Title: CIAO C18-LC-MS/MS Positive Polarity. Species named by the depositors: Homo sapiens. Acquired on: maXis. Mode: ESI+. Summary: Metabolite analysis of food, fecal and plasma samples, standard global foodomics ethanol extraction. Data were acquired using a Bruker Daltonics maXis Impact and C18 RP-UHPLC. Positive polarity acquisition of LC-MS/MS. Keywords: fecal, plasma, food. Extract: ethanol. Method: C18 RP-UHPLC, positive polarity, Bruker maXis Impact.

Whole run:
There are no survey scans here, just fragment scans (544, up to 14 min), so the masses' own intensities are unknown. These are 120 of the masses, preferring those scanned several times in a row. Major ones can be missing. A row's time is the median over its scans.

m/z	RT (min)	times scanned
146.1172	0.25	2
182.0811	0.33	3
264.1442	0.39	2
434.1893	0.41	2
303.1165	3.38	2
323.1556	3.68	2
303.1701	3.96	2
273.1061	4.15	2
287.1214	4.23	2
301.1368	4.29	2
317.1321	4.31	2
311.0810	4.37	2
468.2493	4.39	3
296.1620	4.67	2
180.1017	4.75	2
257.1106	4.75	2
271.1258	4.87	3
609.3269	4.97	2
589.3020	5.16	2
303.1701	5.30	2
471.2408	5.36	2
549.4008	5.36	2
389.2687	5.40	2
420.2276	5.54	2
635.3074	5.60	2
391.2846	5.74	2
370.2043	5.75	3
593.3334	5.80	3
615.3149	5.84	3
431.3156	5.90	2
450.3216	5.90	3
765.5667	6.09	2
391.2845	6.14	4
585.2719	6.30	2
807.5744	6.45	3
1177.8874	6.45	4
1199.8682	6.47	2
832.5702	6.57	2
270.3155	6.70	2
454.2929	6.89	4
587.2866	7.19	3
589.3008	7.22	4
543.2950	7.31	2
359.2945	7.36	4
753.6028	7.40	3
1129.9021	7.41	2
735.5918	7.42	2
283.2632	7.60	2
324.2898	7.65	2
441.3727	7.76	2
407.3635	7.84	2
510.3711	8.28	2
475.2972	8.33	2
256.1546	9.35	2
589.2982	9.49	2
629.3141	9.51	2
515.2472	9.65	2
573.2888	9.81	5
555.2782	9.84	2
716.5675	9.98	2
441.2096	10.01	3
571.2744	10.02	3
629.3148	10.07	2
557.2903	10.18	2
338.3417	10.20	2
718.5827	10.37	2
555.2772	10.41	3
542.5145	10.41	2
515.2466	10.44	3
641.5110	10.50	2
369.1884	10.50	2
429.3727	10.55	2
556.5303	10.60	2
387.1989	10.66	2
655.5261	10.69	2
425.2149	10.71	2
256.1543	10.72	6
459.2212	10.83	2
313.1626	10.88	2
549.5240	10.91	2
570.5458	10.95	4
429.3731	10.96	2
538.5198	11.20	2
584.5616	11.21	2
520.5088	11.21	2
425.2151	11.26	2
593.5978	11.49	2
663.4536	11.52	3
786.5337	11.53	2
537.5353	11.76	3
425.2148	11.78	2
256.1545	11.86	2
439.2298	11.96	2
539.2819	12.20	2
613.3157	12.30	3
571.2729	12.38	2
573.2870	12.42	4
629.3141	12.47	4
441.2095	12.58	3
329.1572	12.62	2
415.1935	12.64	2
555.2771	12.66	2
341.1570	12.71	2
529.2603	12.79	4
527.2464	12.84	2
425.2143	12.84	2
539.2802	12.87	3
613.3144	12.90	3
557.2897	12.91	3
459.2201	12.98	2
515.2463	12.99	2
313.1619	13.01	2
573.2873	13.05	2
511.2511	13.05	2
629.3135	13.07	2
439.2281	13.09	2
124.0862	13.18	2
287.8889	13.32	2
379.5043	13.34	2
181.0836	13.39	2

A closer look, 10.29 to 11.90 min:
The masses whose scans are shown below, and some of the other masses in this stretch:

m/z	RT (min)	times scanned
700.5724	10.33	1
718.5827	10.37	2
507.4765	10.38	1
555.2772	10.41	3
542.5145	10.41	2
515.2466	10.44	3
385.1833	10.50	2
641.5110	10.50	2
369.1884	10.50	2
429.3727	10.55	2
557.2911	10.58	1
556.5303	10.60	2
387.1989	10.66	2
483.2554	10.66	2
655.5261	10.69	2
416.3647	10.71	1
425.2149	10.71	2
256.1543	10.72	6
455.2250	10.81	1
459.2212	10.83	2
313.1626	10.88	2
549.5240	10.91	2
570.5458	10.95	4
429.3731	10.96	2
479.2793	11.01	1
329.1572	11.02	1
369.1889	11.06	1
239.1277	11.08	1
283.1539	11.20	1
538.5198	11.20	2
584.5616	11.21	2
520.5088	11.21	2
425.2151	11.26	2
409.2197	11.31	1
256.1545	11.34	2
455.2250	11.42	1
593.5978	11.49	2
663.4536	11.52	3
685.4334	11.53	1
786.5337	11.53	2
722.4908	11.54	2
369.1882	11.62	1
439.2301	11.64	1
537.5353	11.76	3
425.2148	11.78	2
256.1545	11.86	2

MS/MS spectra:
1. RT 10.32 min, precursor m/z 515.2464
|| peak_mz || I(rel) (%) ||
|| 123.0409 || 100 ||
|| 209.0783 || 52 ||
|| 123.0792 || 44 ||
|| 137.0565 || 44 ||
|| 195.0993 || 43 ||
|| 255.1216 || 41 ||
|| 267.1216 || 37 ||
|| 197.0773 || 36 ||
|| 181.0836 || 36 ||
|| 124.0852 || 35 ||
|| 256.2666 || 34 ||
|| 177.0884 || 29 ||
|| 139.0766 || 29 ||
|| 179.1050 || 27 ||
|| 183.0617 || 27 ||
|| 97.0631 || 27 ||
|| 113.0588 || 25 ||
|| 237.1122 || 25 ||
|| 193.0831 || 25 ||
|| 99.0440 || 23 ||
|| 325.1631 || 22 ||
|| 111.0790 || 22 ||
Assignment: Best ion formula, uncertain: C21H35N6O9+. This spectrum alone may not be enough to confirm it.
Peaks:
99.0440: C5H7O2+
113.0588: C6H9O2+
177.0884: C7H9N6+
179.1050: C9H13N3O+•
193.0831: C7H9N6O+
267.1216: C14H19O5+
325.1631: C17H25O6+

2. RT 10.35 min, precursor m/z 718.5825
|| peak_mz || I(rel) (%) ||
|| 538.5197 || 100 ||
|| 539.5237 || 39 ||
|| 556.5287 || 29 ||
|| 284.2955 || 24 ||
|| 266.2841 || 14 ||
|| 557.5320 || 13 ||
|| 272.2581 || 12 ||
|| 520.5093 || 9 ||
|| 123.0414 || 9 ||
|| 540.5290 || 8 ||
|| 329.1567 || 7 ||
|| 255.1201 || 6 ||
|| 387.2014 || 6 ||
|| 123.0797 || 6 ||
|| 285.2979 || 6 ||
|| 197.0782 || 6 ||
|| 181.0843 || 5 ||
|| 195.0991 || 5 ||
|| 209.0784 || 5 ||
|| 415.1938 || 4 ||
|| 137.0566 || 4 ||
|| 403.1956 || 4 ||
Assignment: Likely the lipid HexCer 34:0;O3 (C40H79NO9, [M+H]+).
Peaks:
266.2841: C18H36N+
272.2581: C16H34NO2+
387.2014: C19H31O8+
520.5093: C34H66NO2+
538.5197: C34H68NO3+
556.5287: C34H70NO4+

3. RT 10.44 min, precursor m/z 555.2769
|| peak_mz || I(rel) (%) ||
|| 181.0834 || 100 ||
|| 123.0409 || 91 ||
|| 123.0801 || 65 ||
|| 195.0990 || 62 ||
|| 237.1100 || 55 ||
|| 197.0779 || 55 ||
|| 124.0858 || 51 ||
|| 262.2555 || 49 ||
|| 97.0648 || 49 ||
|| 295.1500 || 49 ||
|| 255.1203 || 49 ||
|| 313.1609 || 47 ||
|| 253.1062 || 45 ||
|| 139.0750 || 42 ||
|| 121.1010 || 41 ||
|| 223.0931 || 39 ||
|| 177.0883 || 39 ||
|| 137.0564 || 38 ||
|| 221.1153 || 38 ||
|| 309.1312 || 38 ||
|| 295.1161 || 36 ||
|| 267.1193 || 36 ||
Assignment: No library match. Tentative formulas, best first: C26H44NaO11+ 0.26. Fragments with one fitting formula: 97.0648 C6H9O+.

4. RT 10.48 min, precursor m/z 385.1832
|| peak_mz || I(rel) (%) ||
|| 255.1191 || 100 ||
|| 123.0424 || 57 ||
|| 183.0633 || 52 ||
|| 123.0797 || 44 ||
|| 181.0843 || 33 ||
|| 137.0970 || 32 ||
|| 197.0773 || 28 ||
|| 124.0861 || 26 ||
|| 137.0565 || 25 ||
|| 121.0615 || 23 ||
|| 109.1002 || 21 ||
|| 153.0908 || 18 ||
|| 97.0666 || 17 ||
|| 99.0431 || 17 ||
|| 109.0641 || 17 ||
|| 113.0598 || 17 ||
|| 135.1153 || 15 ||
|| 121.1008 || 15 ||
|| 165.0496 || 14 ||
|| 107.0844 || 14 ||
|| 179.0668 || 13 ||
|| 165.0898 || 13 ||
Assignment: Best ion formula, uncertain: C17H30NaO8+. This ion alone may not settle the call.
Peaks:
99.0431: C5H7O2+
107.0844: C8H11+
109.0641: C7H9O+
109.1002: C8H13+
113.0598: C6H9O2+
121.0615: C6H10NaO+
153.0908: C9H13O2+
165.0898: C10H13O2+
179.0668: C8H12NaO3+
183.0633: C7H12NaO4+

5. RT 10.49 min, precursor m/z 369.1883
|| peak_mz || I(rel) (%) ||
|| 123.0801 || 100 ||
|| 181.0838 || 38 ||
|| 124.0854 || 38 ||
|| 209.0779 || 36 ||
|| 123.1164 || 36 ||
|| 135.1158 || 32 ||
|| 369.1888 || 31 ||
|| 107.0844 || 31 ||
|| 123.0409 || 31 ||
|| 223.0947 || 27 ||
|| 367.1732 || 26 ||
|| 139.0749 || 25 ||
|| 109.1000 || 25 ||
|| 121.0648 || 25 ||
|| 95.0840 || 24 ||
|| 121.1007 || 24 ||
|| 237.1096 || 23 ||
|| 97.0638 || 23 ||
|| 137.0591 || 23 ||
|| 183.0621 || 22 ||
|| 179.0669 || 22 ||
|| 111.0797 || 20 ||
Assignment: Best ion formula, uncertain: C17H30NaO7+. This ion alone may not settle the call.
Peaks:
97.0638: C6H9O+
107.0844: C8H11+
109.1000: C8H13+
111.0797: C7H11O+
121.0648: C8H9O+
123.1164: C9H15+
135.1158: C10H15+
139.0749: C8H11O2+
179.0669: C8H12NaO3+
183.0621: C7H12NaO4+
369.1888: C17H30NaO7+ precursor

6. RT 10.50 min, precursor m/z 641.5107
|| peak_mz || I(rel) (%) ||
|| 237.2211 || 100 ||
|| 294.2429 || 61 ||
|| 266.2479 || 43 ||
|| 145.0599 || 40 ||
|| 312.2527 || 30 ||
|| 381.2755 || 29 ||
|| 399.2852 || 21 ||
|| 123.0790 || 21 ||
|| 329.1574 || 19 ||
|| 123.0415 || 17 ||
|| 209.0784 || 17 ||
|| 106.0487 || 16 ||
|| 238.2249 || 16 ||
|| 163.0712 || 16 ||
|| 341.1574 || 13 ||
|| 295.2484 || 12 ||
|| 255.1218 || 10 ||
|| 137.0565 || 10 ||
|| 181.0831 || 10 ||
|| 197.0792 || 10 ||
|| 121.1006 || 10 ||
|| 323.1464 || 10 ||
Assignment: Likely formula C36H68N2O7 ([M+H]+, ion C36H69N2O7+). Likely class: Carboxylic acids and derivatives.
Possible structures for C36H68N2O7 [M+H]+ (probability):
NAGlySer 15:0/16:0, CCCCCCCCCCCCCCC(=O)OC(CCCCCCCC)CCCCCCC(=O)NCC(=O)NC(CO)C(=O)O 0.23
CC(C)CCCCCCCCCCCC(=O)OC(CCCCCCCCCCC(C)C)CC(=O)NCC(=O)NC(CO)C(=O)O 0.18
Topostin D (D640), CCCCCCCCCCCCCC(CC(=O)NCC(=O)NC(CO)C(=O)O)OC(=O)CCCCCCCCCCCC(C)C 0.11
something else 0.48
Peaks:
145.0599: C5H9N2O3+
163.0712: C5H11N2O4+
237.2211: C16H29O+
266.2479: C17H32NO+
294.2429: C18H32NO2+
312.2527: C18H34NO3+
381.2755: C21H37N2O4+
399.2852: C21H39N2O5+

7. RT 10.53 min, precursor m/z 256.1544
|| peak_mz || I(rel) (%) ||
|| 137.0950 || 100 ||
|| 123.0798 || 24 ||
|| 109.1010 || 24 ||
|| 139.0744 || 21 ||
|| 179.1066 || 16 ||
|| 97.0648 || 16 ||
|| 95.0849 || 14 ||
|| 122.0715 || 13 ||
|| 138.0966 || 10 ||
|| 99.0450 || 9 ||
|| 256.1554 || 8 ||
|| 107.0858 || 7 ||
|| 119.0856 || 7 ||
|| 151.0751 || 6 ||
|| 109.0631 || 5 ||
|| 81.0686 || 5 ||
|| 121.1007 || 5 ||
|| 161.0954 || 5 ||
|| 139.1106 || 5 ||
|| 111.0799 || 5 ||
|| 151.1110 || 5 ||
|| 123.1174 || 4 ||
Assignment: Composition C13H22NO4+; not identified further.
Peaks:
95.0849: C7H11+
97.0648: C6H9O+
107.0858: C8H11+
109.1010: C8H13+
111.0799: C7H11O+
119.0856: C9H11+
122.0715: C8H10O+•
123.1174: C9H15+
137.0950: C9H13O+
139.0744: C8H11O2+
139.1106: C9H15O+
151.0751: C9H11O2+
151.1110: C10H15O+
161.0954: C11H13O+
179.1066: C11H15O2+ (loss of C2H7NO2)
256.1554: C13H22NO4+ precursor

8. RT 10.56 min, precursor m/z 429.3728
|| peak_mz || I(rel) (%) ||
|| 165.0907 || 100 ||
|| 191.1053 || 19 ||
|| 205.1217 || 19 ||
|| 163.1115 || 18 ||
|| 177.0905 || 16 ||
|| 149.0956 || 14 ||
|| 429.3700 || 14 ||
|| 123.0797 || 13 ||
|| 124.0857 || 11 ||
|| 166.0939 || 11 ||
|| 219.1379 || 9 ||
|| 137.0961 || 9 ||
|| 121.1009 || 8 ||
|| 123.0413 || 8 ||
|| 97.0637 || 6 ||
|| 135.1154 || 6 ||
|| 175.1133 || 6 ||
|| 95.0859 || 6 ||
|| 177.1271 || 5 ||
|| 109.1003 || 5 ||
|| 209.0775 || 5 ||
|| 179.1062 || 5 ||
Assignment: Composition C29H49O2+; not identified further. Likely class: Prenol lipids.
Possible structures for C29H48O2 [M+H]+ (probability):
Cc1c(C)c2c(c(C)c1O)CCC(C)(C=CCC(C)CCCC(C)CCCC(C)C)O2 0.26
something else 0.74
Peaks:
95.0859: C7H11+
97.0637: C6H9O+
109.1003: C8H13+
137.0961: C9H13O+
149.0956: C10H13O+
163.1115: C11H15O+
165.0907: C10H13O2+
177.0905: C11H13O2+
177.1271: C12H17O+
179.1062: C11H15O2+
191.1053: C12H15O2+
205.1217: C13H17O2+
219.1379: C14H19O2+
429.3700: C29H49O2+ precursor

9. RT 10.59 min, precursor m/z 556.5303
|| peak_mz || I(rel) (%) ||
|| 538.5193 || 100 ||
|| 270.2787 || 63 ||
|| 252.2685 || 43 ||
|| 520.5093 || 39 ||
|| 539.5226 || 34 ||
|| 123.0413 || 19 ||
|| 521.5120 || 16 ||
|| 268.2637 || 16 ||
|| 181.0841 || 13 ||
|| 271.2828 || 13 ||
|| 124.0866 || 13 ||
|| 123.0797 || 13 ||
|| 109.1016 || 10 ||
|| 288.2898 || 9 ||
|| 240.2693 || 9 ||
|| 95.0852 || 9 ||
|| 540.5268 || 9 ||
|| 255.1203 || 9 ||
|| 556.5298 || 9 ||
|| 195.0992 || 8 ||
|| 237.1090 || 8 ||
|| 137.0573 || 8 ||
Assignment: Likely formula C34H69NO4 ([M+H]+, ion C34H70NO4+). Likely class: Sphingolipids.
Peaks:
95.0852: C7H11+
109.1016: C8H13+
252.2685: C17H34N+
268.2637: C17H34NO+
270.2787: C17H36NO+
288.2898: C17H38NO2+
520.5093: C34H66NO2+ (loss of 2 H2O)
538.5193: C34H68NO3+ (loss of H2O)
556.5298: C34H70NO4+ precursor

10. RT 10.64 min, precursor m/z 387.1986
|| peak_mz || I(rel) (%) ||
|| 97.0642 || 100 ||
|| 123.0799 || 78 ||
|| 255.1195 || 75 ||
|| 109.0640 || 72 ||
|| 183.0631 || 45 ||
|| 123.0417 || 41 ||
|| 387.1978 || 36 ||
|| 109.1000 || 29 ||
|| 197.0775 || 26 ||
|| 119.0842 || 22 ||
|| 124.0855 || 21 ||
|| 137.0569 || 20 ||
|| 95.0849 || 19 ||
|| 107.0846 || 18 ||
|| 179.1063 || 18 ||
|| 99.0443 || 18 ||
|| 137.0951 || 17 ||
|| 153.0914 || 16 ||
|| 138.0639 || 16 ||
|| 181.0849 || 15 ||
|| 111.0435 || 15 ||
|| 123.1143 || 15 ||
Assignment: Best ion formula, uncertain: C17H32NaO8+. This scan alone may not settle the call.
Peaks:
95.0849: C7H11+
97.0642: C6H9O+
99.0443: C5H7O2+
107.0846: C8H11+
109.0640: C7H9O+
109.1000: C8H13+
111.0435: C6H7O2+
137.0951: C9H13O+
153.0914: C9H13O2+
179.1063: C11H15O2+
183.0631: C7H12NaO4+
387.1978: C17H32NaO8+ precursor

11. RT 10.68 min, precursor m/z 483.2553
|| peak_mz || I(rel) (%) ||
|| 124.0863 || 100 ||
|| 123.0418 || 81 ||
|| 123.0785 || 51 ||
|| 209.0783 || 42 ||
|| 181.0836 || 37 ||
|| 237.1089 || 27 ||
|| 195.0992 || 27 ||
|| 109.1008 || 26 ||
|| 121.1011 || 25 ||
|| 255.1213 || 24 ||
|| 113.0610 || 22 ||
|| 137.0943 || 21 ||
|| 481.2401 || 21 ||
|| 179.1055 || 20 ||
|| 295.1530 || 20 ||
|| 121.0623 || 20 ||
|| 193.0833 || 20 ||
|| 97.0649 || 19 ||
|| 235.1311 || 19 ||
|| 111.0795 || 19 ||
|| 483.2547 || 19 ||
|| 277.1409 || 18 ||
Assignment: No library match. No formula scored well. Fragments with one fitting formula: 124.0863 C6H10N3+, 109.1008 C8H13+, 97.0649 C6H9O+.

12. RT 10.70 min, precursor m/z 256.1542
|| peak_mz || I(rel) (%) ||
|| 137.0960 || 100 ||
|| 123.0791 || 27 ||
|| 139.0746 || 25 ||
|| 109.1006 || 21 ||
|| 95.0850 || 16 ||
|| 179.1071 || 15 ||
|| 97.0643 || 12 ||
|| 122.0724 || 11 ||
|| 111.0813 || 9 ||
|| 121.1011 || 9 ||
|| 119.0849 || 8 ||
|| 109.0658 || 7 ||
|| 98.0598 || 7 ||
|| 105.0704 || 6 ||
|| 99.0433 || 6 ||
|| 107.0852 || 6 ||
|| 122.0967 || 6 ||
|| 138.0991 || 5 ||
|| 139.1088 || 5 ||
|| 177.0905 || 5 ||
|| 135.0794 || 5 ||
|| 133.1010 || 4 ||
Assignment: Composition C13H22NO4+; not identified further.
Peaks:
95.0850: C7H11+
97.0643: C6H9O+
98.0598: C5H8NO+
99.0433: C5H7O2+
105.0704: C8H9+
107.0852: C8H11+
109.1006: C8H13+
119.0849: C9H11+
122.0724: C8H10O+•
122.0967: C8H12N+
133.1010: C10H13+
135.0794: C9H11O+
137.0960: C9H13O+
139.0746: C8H11O2+
177.0905: C11H13O2+
179.1071: C11H15O2+ (loss of C2H7NO2)

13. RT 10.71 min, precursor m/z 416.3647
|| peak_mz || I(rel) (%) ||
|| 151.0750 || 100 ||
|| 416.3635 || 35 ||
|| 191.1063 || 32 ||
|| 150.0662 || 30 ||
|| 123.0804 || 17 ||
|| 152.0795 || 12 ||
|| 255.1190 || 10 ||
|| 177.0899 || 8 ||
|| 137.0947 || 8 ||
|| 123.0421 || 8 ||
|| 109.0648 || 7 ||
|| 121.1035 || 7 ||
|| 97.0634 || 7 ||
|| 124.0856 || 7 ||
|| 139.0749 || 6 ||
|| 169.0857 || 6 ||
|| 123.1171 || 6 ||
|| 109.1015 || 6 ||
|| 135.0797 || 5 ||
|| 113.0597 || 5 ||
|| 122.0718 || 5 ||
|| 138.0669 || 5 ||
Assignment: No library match. No formula scored well. Fragments with one fitting formula: 123.1171 C9H15+, 113.0597 C6H9O2+, 109.1015 C8H13+, 109.0648 C7H9O+.

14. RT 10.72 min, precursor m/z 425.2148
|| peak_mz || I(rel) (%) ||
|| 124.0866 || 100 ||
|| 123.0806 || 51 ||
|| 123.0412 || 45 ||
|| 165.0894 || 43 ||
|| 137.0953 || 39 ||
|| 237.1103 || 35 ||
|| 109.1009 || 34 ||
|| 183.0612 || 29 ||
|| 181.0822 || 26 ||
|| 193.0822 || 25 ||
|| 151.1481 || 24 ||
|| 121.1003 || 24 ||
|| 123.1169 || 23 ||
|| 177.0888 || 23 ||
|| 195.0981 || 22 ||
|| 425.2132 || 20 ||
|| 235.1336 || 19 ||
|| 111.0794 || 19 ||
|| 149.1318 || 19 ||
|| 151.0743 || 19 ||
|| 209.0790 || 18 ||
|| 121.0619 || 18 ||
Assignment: Likely formula C20H34O8 ([M+Na]+, ion C20H34NaO8+). This scan alone may not settle the call.
Peaks:
109.1009: C8H13+
111.0794: C7H11O+
121.0619: C6H10NaO+
123.1169: C9H15+
137.0953: C9H13O+
149.1318: C11H17+
151.0743: C9H11O2+
151.1481: C11H19+
177.0888: C9H14NaO2+
425.2132: C20H34NaO8+ precursor

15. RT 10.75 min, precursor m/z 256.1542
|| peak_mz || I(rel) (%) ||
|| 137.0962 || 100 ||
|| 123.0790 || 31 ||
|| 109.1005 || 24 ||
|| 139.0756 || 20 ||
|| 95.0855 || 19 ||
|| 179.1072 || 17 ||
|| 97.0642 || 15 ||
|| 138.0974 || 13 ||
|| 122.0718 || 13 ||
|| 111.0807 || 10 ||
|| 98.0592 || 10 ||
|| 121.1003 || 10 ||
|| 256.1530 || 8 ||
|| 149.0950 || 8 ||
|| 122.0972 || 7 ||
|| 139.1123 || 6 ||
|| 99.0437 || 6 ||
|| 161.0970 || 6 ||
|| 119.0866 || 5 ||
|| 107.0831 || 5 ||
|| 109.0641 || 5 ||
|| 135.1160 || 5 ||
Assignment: Composition C13H22NO4+; not identified further.
Peaks:
95.0855: C7H11+
97.0642: C6H9O+
98.0592: C5H8NO+
99.0437: C5H7O2+
109.0641: C7H9O+
109.1005: C8H13+
111.0807: C7H11O+
122.0718: C8H10O+•
135.1160: C10H15+
137.0962: C9H13O+
139.0756: C8H11O2+
139.1123: C9H15O+
149.0950: C10H13O+
179.1072: C11H15O2+ (loss of C2H7NO2)
256.1530: C13H22NO4+ precursor

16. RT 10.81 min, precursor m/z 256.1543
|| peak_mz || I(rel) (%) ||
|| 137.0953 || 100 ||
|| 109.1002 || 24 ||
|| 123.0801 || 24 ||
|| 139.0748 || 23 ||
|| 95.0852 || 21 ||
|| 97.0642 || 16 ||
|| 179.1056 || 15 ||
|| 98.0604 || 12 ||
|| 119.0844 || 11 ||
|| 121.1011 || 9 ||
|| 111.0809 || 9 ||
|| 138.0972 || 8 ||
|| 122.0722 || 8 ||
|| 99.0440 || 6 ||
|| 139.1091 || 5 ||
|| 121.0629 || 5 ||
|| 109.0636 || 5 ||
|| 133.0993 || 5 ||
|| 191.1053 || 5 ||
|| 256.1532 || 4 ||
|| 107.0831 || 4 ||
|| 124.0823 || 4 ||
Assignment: Composition C13H22NO4+; not identified further.
Peaks:
95.0852: C7H11+
97.0642: C6H9O+
98.0604: C5H8NO+
99.0440: C5H7O2+
109.0636: C7H9O+
109.1002: C8H13+
111.0809: C7H11O+
119.0844: C9H11+
137.0953: C9H13O+
139.0748: C8H11O2+
179.1056: C11H15O2+ (loss of C2H7NO2)
256.1532: C13H22NO4+ precursor

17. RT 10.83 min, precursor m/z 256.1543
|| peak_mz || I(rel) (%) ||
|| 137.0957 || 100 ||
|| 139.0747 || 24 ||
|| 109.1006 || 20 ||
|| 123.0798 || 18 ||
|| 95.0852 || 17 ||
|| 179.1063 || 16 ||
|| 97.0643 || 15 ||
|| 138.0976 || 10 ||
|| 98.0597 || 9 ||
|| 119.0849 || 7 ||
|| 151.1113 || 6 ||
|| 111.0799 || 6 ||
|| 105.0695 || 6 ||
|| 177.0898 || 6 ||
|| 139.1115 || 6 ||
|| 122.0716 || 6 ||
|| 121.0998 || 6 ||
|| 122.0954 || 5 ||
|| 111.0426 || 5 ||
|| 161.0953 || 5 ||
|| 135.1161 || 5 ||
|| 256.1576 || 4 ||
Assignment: Composition C13H22NO4+; not identified further.
Peaks:
95.0852: C7H11+
97.0643: C6H9O+
98.0597: C5H8NO+
105.0695: C8H9+
109.1006: C8H13+
111.0799: C7H11O+
119.0849: C9H11+
122.0954: C8H12N+
135.1161: C10H15+
137.0957: C9H13O+
139.0747: C8H11O2+
139.1115: C9H15O+
151.1113: C10H15O+
161.0953: C11H13O+
177.0898: C11H13O2+
179.1063: C11H15O2+ (loss of C2H7NO2)

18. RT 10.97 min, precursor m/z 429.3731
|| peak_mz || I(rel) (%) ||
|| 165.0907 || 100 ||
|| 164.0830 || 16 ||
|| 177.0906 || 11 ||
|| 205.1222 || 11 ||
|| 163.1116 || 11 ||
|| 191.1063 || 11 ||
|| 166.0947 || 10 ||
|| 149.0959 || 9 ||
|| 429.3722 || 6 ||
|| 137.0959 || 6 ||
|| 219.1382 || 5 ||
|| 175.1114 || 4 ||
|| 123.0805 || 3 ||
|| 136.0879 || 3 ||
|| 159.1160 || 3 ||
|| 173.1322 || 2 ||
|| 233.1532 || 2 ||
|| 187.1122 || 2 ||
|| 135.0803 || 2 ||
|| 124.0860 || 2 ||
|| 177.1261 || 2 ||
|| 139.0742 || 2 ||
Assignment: Likely formula C29H48O2 ([M+H]+, ion C29H49O2+). Likely class: Prenol lipids.
Peaks:
137.0959: C9H13O+
149.0959: C10H13O+
163.1116: C11H15O+
164.0830: C10H12O2+•
165.0907: C10H13O2+
177.0906: C11H13O2+
191.1063: C12H15O2+
205.1222: C13H17O2+
219.1382: C14H19O2+
429.3722: C29H49O2+ precursor

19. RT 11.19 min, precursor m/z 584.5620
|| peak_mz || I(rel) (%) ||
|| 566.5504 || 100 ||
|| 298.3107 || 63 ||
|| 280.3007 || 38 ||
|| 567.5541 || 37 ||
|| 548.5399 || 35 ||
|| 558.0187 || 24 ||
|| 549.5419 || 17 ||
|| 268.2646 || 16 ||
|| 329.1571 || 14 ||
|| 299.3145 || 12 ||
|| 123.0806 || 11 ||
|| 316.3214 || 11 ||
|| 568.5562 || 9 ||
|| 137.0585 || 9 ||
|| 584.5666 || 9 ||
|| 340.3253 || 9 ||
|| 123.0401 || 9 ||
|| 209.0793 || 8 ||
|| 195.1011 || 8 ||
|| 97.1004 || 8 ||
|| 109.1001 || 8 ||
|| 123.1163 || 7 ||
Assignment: Likely formula C36H73NO4 ([M+H]+, ion C36H74NO4+). Likely class: Sphingolipids.
Peaks:
97.1004: C7H13+
109.1001: C8H13+
123.1163: C9H15+
298.3107: C19H40NO+
316.3214: C19H42NO2+
548.5399: C36H70NO2+ (loss of 2 H2O)
566.5504: C36H72NO3+ (loss of H2O)
584.5666: C36H74NO4+ precursor

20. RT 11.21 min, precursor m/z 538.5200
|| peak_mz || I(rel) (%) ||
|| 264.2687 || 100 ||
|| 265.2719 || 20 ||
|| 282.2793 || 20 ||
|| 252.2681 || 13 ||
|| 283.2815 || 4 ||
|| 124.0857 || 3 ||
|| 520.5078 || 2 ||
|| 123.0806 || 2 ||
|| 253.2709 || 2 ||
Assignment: Level 3: Cer 18:1;O2/16:0 | C34H67NO3 | [M+H]+.
Peaks:
252.2681: C17H34N+
264.2687: C18H34N+
282.2793: C18H36NO+

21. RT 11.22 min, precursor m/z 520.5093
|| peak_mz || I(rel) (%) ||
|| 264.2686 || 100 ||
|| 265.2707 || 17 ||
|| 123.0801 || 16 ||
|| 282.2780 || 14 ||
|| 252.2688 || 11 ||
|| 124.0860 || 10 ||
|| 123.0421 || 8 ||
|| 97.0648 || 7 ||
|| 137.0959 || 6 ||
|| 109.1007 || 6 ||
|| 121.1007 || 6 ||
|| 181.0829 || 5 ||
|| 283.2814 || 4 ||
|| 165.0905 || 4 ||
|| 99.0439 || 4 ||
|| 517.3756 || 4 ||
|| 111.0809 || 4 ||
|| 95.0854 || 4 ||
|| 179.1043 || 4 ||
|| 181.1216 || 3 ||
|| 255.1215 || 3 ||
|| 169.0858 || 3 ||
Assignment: Appears at about the same time as scan 20, and together they fit one molecule, C34H67NO3, as [M+H]+ there and [M+H-H2O]+ here. Cer 18:1;O2/16:0, C34H67NO3, [M+H-H2O]+; ceramide by its class-specific fragments. Double-bond positions are not determined.
Peaks:
97.0648: C6H9O+
109.1007: C8H13+
137.0959: C9H13O+
165.0905: C10H13O2+
252.2688: C17H34N+
264.2686: C18H34N+
282.2780: C18H36NO+

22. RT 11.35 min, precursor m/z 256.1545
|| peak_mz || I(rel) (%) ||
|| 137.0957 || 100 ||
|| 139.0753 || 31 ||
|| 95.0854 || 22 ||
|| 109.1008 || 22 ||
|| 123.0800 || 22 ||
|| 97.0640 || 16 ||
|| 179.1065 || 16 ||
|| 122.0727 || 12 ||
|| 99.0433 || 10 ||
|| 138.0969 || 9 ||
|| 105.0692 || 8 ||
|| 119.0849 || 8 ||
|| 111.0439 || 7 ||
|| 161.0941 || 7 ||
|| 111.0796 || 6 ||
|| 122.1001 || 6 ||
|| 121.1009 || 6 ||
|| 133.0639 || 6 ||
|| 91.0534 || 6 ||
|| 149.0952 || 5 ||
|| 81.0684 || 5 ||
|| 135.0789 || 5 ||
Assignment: Composition C13H22NO4+; not identified further.
Peaks:
91.0534: C7H7+
95.0854: C7H11+
97.0640: C6H9O+
99.0433: C5H7O2+
105.0692: C8H9+
109.1008: C8H13+
111.0439: C6H7O2+
111.0796: C7H11O+
119.0849: C9H11+
122.0727: C8H10O+•
133.0639: C9H9O+
137.0957: C9H13O+
139.0753: C8H11O2+
149.0952: C10H13O+
179.1065: C11H15O2+ (loss of C2H7NO2)

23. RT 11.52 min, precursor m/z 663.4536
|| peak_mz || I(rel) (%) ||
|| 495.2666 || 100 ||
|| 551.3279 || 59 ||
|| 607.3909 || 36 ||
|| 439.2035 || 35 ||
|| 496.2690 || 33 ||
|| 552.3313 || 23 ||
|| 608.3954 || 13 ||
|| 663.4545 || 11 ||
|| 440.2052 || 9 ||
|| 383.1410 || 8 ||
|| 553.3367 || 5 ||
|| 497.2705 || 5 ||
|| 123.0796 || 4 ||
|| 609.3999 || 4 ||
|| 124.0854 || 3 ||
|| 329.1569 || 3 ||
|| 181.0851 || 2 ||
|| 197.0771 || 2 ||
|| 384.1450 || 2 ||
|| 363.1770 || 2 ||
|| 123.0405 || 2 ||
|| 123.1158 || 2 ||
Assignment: [M+H]+ of Tris(2,4-di-tert-butylphenyl)phosphate (C42H63O4P); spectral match. CC(C)(C)c1ccc(OP(=O)(Oc2ccc(C(C)(C)C)cc2C(C)(C)C)Oc2ccc(C(C)(C)C)cc2C(C)(C)C)c(C(C)(C)C)c1. Belongs to Organic acids and derivatives > Organic phosphoric acids and derivatives.
Peaks:
383.1410: C22H24O4P+
439.2035: C26H32O4P+
495.2666: C30H40O4P+
551.3279: C34H48O4P+
607.3909: C38H56O4P+ (loss of C4H8)
663.4545: C42H64O4P+ precursor

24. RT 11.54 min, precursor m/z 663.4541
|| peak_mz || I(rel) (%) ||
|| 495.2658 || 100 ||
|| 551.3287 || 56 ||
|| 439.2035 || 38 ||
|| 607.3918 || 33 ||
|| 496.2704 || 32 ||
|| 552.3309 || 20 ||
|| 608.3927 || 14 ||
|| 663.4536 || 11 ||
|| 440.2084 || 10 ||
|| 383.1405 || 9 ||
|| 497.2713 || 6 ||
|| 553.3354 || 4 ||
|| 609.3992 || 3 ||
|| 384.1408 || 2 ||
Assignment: C42H63O4P, seen as [M+H]+. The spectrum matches Tris(2,4-di-tert-butylphenyl)phosphate, c1(C(C)(C)C)cc(C(C)(C)C)ccc1OP(=O)(Oc1ccc(C(C)(C)C)cc1C(C)(C)C)Oc1ccc(C(C)(C)C)cc1C(C)(C)C (MSI level 2). Belongs to Organic phosphoric acids and derivatives.
Peaks:
383.1405: C22H24O4P+
439.2035: C26H32O4P+
495.2658: C30H40O4P+
551.3287: C34H48O4P+
607.3918: C38H56O4P+ (loss of C4H8)
663.4536: C42H64O4P+ precursor

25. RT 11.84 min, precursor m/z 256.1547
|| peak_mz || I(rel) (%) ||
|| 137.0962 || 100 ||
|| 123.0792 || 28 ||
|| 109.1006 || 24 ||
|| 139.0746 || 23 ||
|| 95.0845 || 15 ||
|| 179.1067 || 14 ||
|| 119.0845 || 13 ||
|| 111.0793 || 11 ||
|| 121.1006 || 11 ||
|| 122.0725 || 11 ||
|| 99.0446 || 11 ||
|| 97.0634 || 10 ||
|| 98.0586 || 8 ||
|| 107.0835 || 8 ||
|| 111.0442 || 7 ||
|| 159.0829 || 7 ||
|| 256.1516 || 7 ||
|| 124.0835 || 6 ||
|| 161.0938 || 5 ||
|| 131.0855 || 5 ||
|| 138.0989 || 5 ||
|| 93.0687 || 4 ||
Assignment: Composition C13H22NO4+; not identified further.
Peaks:
93.0687: C7H9+
95.0845: C7H11+
99.0446: C5H7O2+
109.1006: C8H13+
111.0442: C6H7O2+
111.0793: C7H11O+
119.0845: C9H11+
122.0725: C8H10O+•
131.0855: C10H11+
137.0962: C9H13O+
139.0746: C8H11O2+
179.1067: C11H15O2+ (loss of C2H7NO2)
256.1516: C13H22NO4+ precursor

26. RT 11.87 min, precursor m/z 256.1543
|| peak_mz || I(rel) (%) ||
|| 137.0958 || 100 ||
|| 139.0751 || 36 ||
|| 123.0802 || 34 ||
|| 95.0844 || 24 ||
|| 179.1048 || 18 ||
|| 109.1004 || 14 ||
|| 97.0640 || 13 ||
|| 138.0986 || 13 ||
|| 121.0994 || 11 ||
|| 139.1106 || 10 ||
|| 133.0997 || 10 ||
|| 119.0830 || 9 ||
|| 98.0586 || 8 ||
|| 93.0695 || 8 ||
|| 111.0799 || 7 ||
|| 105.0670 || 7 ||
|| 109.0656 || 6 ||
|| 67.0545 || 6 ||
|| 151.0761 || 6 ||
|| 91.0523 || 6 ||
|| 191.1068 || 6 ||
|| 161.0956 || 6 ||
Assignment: Composition C13H22NO4+; not identified further.
Peaks:
67.0545: C5H7+
93.0695: C7H9+
97.0640: C6H9O+
109.0656: C7H9O+
109.1004: C8H13+
111.0799: C7H11O+
137.0958: C9H13O+
139.0751: C8H11O2+
139.1106: C9H15O+
151.0761: C9H11O2+
161.0956: C11H13O+
191.1068: C12H15O2+

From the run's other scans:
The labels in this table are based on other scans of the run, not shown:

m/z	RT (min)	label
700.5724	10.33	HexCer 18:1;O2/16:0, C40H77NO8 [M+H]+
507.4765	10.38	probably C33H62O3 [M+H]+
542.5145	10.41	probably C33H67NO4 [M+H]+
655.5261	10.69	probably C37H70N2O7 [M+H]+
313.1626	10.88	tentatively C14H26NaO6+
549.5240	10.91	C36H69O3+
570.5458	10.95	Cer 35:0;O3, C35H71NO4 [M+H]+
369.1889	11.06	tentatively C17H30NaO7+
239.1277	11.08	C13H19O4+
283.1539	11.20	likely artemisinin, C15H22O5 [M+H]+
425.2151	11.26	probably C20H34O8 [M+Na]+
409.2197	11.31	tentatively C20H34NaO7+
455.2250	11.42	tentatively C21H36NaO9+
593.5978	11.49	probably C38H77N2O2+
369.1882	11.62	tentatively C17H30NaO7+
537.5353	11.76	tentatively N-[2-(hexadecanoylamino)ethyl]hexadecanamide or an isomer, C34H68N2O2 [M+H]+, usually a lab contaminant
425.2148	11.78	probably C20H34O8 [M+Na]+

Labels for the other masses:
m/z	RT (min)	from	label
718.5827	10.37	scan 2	likely HexCer 34:0;O3, C40H79NO9 [M+H]+
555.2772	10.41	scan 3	unknown
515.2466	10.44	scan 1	tentatively C21H35N6O9+
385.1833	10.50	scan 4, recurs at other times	tentatively C17H30NaO8+ (perhaps background, or a peak's tail)
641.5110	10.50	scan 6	probably C36H68N2O7 [M+H]+
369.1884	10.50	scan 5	tentatively C17H30NaO7+
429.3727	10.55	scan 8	C29H49O2+
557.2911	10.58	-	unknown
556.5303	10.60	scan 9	probably C34H69NO4 [M+H]+
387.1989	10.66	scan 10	tentatively C17H32NaO8+
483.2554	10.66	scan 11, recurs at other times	unknown (perhaps background, or a peak's tail)
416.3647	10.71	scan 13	unknown
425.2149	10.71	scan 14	probably C20H34O8 [M+Na]+
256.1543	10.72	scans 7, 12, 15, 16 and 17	C13H22NO4+
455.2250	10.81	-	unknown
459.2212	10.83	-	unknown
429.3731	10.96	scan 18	probably C29H48O2 [M+H]+
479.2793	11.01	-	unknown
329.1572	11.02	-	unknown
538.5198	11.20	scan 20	Cer 18:1;O2/16:0, C34H67NO3 [M+H]+
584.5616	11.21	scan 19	probably C36H73NO4 [M+H]+
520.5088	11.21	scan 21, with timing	probably [M+H-H2O]+ of the molecule that gives 538.5198 (Cer 18:1;O2/16:0)
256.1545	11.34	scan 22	C13H22NO4+
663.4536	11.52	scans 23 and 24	putatively Tris(2,4-di-tert-butylphenyl)phosphate, C42H63O4P [M+H]+, usually a lab contaminant
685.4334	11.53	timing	probably [M+Na]+ of the molecule that gives 663.4536 (putatively Tris(2,4-di-tert-butylphenyl)phosphate), usually a lab contaminant
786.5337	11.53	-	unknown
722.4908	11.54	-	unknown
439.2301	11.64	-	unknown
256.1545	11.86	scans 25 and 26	C13H22NO4+

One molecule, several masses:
- At 11.20 min, 2 masses probably come from one molecule, Cer 18:1;O2/16:0 (C34H67NO3): 538.5198 [M+H]+ and 520.5088 [M+H-H2O]+.
- At 11.52 min, 2 masses probably come from one molecule, putatively Tris(2,4-di-tert-butylphenyl)phosphate (C42H63O4P), usually a lab contaminant: 663.4536 [M+H]+ and 685.4334 [M+Na]+.